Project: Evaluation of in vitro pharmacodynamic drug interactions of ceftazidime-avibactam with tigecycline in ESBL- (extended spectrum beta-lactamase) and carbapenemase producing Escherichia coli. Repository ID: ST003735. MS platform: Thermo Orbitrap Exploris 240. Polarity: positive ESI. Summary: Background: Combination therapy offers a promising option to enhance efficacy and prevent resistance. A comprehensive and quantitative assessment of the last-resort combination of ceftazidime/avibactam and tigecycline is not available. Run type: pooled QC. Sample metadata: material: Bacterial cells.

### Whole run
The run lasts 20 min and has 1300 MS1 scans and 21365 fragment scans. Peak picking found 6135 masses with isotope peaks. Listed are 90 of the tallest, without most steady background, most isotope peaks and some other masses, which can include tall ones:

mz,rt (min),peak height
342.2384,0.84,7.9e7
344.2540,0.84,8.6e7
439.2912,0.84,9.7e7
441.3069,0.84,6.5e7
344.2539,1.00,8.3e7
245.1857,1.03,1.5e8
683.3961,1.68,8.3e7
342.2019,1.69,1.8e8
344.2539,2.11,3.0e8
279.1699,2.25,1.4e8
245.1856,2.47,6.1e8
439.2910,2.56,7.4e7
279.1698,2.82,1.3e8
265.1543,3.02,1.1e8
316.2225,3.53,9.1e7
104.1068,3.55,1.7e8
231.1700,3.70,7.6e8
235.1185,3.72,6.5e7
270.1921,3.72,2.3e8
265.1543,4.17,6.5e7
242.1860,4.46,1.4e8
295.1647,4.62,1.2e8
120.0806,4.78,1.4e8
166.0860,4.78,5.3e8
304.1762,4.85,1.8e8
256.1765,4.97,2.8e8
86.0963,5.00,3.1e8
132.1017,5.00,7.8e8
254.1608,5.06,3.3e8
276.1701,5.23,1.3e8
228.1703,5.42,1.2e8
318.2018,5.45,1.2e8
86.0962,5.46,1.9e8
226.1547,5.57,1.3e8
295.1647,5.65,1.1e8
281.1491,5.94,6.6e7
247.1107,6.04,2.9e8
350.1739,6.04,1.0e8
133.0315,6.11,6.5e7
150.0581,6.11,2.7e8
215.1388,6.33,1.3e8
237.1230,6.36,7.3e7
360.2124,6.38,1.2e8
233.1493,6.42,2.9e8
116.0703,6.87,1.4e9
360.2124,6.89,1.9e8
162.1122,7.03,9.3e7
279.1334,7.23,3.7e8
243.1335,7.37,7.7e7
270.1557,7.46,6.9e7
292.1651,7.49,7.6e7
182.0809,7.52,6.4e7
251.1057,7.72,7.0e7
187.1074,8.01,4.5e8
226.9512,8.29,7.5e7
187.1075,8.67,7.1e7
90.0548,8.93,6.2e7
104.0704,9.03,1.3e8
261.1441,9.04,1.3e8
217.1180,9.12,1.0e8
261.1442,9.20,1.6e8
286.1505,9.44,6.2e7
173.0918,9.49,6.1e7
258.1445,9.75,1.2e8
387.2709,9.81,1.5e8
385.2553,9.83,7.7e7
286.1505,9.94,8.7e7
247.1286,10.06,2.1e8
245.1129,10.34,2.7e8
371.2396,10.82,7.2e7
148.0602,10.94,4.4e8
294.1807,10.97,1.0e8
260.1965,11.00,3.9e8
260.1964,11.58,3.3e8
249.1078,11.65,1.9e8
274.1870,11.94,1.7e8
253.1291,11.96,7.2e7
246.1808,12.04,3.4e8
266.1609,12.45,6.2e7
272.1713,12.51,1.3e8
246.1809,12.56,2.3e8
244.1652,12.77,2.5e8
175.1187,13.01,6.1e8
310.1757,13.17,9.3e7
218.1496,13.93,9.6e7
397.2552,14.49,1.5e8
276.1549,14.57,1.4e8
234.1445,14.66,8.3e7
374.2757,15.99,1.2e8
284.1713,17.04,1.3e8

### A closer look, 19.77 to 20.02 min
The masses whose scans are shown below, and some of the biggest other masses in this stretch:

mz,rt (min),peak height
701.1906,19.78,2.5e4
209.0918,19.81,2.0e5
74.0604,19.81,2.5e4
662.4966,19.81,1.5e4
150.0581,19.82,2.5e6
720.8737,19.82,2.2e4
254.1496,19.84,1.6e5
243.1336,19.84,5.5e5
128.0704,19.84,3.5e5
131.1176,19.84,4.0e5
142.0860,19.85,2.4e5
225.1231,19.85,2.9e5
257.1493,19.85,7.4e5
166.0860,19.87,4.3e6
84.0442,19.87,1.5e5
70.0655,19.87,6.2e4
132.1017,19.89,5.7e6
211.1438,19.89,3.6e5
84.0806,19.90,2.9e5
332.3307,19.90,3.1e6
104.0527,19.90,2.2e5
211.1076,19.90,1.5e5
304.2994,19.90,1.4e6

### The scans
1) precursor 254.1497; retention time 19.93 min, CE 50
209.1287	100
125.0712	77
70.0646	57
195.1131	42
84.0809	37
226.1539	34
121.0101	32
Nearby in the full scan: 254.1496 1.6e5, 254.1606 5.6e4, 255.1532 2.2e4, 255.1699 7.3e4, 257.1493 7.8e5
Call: Composition C12H20N3O3+; not identified further. Likely class: Carboxylic acids and derivatives.
Peaks:
- m/z 226.1539 C11H20N3O2+
- m/z 209.1287 C11H17N2O2+
- m/z 195.1131 C10H15N2O2+
- m/z 125.0712 C6H9N2O+
- m/z 84.0809 C5H10N+
- m/z 70.0646 C4H8N+

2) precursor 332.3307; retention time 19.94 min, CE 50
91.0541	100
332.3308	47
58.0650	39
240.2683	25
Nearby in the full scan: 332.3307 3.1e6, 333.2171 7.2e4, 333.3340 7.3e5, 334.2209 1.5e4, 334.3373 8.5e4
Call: Benzyl-dimethyl-tetradecylammonium, CCCCCCCCCCCCCC[N+](C)(C)Cc1ccccc1 or a close isomer (C23H42N, [M]+). Likely class: Benzene and substituted derivatives.
Peaks:
- m/z 332.3308 C23H42N+ (precursor)
- m/z 240.2683 C16H34N+
- m/z 91.0541 C7H7+
- m/z 58.0650 C3H8N+

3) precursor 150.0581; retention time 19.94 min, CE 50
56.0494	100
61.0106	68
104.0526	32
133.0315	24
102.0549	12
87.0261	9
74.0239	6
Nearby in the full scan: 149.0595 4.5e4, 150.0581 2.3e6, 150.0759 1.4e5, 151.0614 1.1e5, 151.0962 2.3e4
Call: Level 2: Methionine | C5H11NO2S | [M+H]+ | CSCCC(N)C(=O)O. Class: Carboxylic acids and derivatives.
Peaks:
- m/z 133.0315 C5H9O2S+
- m/z 104.0526 C4H10NS+
- m/z 102.0549 C4H8NO2+
- m/z 87.0261 C4H7S+
- m/z 74.0239 C2H4NO2+
- m/z 61.0106 C2H5S+
- m/z 56.0494 C3H6N+

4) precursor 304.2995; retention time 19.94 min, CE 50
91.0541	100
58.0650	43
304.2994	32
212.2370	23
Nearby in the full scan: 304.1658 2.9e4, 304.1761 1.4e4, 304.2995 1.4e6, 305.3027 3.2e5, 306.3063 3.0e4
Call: Benzododecinium, CCCCCCCCCCCC[N+](C)(C)Cc1ccccc1 or a close isomer (C21H38N, [M]+). Likely class: Benzene and substituted derivatives.
Peaks:
- m/z 304.2994 C21H38N+ (precursor)
- m/z 212.2370 C14H30N+
- m/z 91.0541 C7H7+
- m/z 58.0650 C3H8N+

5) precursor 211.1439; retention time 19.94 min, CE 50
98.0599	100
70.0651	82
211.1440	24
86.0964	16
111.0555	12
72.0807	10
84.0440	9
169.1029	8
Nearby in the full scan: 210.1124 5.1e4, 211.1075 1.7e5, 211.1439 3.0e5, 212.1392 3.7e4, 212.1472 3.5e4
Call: Composition C11H19N2O2+; not identified further. Likely class: Carboxylic acids and derivatives.
Peaks:
- m/z 211.1440 C11H19N2O2+ (precursor)
- m/z 111.0555 C5H7N2O+
- m/z 98.0599 C5H8NO+
- m/z 86.0964 C5H12N+
- m/z 84.0440 C4H6NO+
- m/z 72.0807 C4H10N+
- m/z 70.0651 C4H8N+

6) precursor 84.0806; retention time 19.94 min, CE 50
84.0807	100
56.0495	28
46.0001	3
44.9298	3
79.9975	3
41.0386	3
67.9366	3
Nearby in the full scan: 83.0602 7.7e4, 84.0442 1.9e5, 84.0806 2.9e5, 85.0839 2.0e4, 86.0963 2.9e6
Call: Composition C5H10N+; not identified further. Possibly formed in the source.
Peaks:
- m/z 84.0807 C5H10N+ (precursor)
- m/z 56.0495 C3H6N+
- m/z 41.0386 C3H5+

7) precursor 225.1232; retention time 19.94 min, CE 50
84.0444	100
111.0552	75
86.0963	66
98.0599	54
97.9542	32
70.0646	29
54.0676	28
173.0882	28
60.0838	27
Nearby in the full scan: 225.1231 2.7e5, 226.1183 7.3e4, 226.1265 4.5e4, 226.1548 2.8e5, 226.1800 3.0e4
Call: Composition C11H17N2O3+; not identified further.
Structure candidates, most likely first:
- 4% CC(C)CC1NC(=O)C2CC(=O)CN2C1=O as [M+H]+ (in silico)
- 3% CC(C)CC1NC(=O)C(CCC(=O)O)NC1=O as [M+H-H2O]+
- 3% Pyroglutamylleucine, CC(C)CC(NC(=O)C1CCC(=O)N1)C(=O)O as [M+H-H2O]+
- 90% not listed
Peaks:
- m/z 111.0552 C5H7N2O+
- m/z 98.0599 C5H8NO+
- m/z 86.0963 C5H12N+
- m/z 84.0444 C4H6NO+
- m/z 70.0646 C4H8N+

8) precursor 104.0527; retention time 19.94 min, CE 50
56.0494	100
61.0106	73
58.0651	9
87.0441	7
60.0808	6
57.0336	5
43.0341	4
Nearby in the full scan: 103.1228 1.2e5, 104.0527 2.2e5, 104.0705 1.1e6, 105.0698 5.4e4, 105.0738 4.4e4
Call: Composition C4H10NS+; not identified further. Possibly formed in the source.
Peaks:
- m/z 61.0106 C2H5S+
- m/z 60.0808 C3H10N+
- m/z 58.0651 C3H8N+
- m/z 56.0494 C3H6N+

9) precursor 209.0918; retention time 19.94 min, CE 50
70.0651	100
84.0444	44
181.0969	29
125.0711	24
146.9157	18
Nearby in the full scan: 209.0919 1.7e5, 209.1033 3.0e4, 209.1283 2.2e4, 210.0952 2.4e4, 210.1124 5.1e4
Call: Composition C10H13N2O3+; not identified further. Likely class: Carboxylic acids and derivatives.
Structure candidates, most likely first:
- 21% 1,7-diazatricyclo[7.3.0.03,7]dodecane-2,6,8-trione, O=C1C2CCC(=O)N2C(=O)C2CCCN12 as [M+H]+
- 10% Cyclo(Pro-Glu), O=C(O)CCC1NC(=O)C2CCCN2C1=O as [M+H-H2O]+
- 6% PyroGlu-Pro, O=C1CCC(C(=O)N2CCCC2C(=O)O)N1 as [M+H-H2O]+
- 63% not listed
Peaks:
- m/z 181.0969 C9H13N2O2+
- m/z 125.0711 C6H9N2O+
- m/z 84.0444 C4H6NO+
- m/z 70.0651 C4H8N+

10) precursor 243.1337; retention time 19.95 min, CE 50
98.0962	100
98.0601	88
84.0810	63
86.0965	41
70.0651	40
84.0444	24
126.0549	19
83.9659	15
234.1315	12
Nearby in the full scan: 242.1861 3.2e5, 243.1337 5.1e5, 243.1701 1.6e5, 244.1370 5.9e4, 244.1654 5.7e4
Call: Composition C11H19N2O4+; not identified further.
Peaks:
- m/z 126.0549 C6H8NO2+
- m/z 98.0962 C6H12N+
- m/z 98.0601 C5H8NO+
- m/z 86.0965 C5H12N+
- m/z 84.0810 C5H10N+
- m/z 84.0444 C4H6NO+
- m/z 70.0651 C4H8N+

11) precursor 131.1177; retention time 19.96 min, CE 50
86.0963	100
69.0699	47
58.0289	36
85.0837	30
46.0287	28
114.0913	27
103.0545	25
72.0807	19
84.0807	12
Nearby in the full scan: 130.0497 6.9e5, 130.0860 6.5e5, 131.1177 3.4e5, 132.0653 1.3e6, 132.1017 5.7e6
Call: C6H15N2O+; most likely C6H14N2O as [M+H]+. No structure assigned. Likely class: Carboxylic acids and derivatives.
Structure candidates for C6H14N2O [M+H]+, most likely first:
- 45% N-(5-aminopentyl)formamide, NCCCCCNC=O
- 55% not listed
Peaks:
- m/z 114.0913 C6H12NO+
- m/z 86.0963 C5H12N+
- m/z 84.0807 C5H10N+
- m/z 72.0807 C4H10N+
- m/z 69.0699 C5H9+
- m/z 58.0289 C2H4NO+
- m/z 46.0287 CH4NO+

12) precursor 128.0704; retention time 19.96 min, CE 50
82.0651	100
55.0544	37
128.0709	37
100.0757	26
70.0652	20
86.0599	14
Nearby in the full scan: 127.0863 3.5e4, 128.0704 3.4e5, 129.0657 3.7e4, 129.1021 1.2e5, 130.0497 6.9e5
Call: Composition C6H10NO2+; not identified further.
Peaks:
- m/z 128.0709 C6H10NO2+ (precursor)
- m/z 100.0757 C5H10NO+
- m/z 86.0599 C4H8NO+
- m/z 82.0651 C5H8N+
- m/z 70.0652 C4H8N+
- m/z 55.0544 C4H7+

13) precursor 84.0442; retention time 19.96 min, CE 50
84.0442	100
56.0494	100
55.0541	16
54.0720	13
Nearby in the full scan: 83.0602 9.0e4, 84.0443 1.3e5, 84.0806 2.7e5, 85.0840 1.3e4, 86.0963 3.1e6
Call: Composition C4H6NO+; not identified further. Possibly formed in the source.
Peaks:
- m/z 84.0442 C4H6NO+ (precursor)
- m/z 56.0494 C3H6N+

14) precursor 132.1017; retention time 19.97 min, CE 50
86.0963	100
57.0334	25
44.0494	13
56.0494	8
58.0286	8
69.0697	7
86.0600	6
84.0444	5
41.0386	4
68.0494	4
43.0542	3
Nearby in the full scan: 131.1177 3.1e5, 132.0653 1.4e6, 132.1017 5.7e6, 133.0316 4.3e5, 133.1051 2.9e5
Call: [M+H]+ of C6H13NO2. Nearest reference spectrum Leucine, CC(C)CC(N)C(=O)O; the fit is partial, so an isomer is as likely. Class: Organic acids and derivatives > Carboxylic acids and derivatives.
Peaks:
- m/z 86.0963 C5H12N+
- m/z 69.0697 C5H9+
- m/z 44.0494 C2H6N+
- m/z 43.0542 C3H7+
- m/z 41.0386 C3H5+

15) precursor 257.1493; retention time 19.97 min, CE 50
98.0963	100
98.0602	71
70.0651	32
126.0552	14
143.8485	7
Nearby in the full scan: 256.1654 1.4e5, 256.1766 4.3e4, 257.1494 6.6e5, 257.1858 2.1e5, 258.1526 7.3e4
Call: C12H21N2O4+; most likely C12H20N2O4 as [M+H]+. No structure assigned. Likely class: Carboxylic acids and derivatives.
Peaks:
- m/z 126.0552 C6H8NO2+
- m/z 98.0963 C6H12N+
- m/z 98.0602 C5H8NO+
- m/z 70.0651 C4H8N+

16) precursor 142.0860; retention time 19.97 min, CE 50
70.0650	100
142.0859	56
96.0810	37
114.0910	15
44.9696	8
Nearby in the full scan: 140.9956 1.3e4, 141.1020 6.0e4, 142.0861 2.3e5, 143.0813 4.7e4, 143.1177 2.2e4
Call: Composition C7H12NO2+; not identified further.
Structure candidates for C7H11NO2 [M+H]+, most likely first:
- 18% CC1OC(=O)C2CCCN12
- 82% not listed
Peaks:
- m/z 142.0859 C7H12NO2+ (precursor)
- m/z 114.0910 C6H12NO+
- m/z 96.0810 C6H10N+
- m/z 70.0650 C4H8N+

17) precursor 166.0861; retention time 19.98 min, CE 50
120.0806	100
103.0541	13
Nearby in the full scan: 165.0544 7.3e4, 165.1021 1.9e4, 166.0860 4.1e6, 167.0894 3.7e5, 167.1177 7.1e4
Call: Putatively Phenylalanine (C9H11NO2, [M+H]+): c1cccc(CC(N)C(=O)O)c1. (Organic acids and derivatives > Carboxylic acids and derivatives).
Peaks:
- m/z 120.0806 C8H10N+
- m/z 103.0541 C8H7+

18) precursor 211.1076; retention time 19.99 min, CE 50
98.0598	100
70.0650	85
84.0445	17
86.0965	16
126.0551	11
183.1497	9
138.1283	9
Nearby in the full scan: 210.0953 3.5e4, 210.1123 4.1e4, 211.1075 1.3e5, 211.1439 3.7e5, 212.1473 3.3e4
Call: Composition C10H15N2O3+; not identified further.
Peaks:
- m/z 126.0551 C6H8NO2+
- m/z 98.0598 C5H8NO+
- m/z 86.0965 C5H12N+
- m/z 84.0445 C4H6NO+
- m/z 70.0650 C4H8N+

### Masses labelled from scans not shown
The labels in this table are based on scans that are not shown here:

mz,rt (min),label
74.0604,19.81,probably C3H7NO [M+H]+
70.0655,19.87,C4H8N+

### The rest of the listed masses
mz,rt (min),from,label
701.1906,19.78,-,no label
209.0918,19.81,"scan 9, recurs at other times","C10H13N2O3+ (perhaps background, or a peak's tail)"
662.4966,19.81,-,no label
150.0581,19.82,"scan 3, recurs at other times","putatively Methionine, C5H11NO2S [M+H]+ (perhaps background, or a peak's tail)"
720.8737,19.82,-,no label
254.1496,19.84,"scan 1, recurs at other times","C12H20N3O3+ (perhaps background, or a peak's tail)"
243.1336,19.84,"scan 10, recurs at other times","C11H19N2O4+ (perhaps background, or a peak's tail)"
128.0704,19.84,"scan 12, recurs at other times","C6H10NO2+ (perhaps background, or a peak's tail)"
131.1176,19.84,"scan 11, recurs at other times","probably C6H14N2O [M+H]+ (perhaps background, or a peak's tail)"
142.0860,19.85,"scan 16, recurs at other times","C7H12NO2+ (perhaps background, or a peak's tail)"
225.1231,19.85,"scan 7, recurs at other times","C11H17N2O3+ (perhaps background, or a peak's tail)"
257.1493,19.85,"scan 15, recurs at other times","probably C12H20N2O4 [M+H]+ (perhaps background, or a peak's tail)"
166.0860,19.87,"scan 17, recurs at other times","putatively Phenylalanine, C9H11NO2 [M+H]+ (perhaps background, or a peak's tail)"
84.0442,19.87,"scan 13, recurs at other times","C4H6NO+ (perhaps background, or a peak's tail)"
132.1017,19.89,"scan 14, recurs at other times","tentatively Leucine or an isomer, C6H13NO2 [M+H]+ (perhaps background, or a peak's tail)"
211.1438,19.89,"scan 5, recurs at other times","C11H19N2O2+ (perhaps background, or a peak's tail)"
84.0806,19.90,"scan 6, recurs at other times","C5H10N+ (perhaps background, or a peak's tail)"
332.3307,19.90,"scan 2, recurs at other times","Benzyl-dimethyl-tetradecylammonium or an isomer, C23H42N [M]+, usually a lab contaminant (perhaps background, or a peak's tail)"
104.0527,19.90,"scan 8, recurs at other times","C4H10NS+ (perhaps background, or a peak's tail)"
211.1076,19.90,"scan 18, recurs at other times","C10H15N2O3+ (perhaps background, or a peak's tail)"
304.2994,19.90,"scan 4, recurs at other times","Benzododecinium or an isomer, C21H38N [M]+, usually a lab contaminant (perhaps background, or a peak's tail)"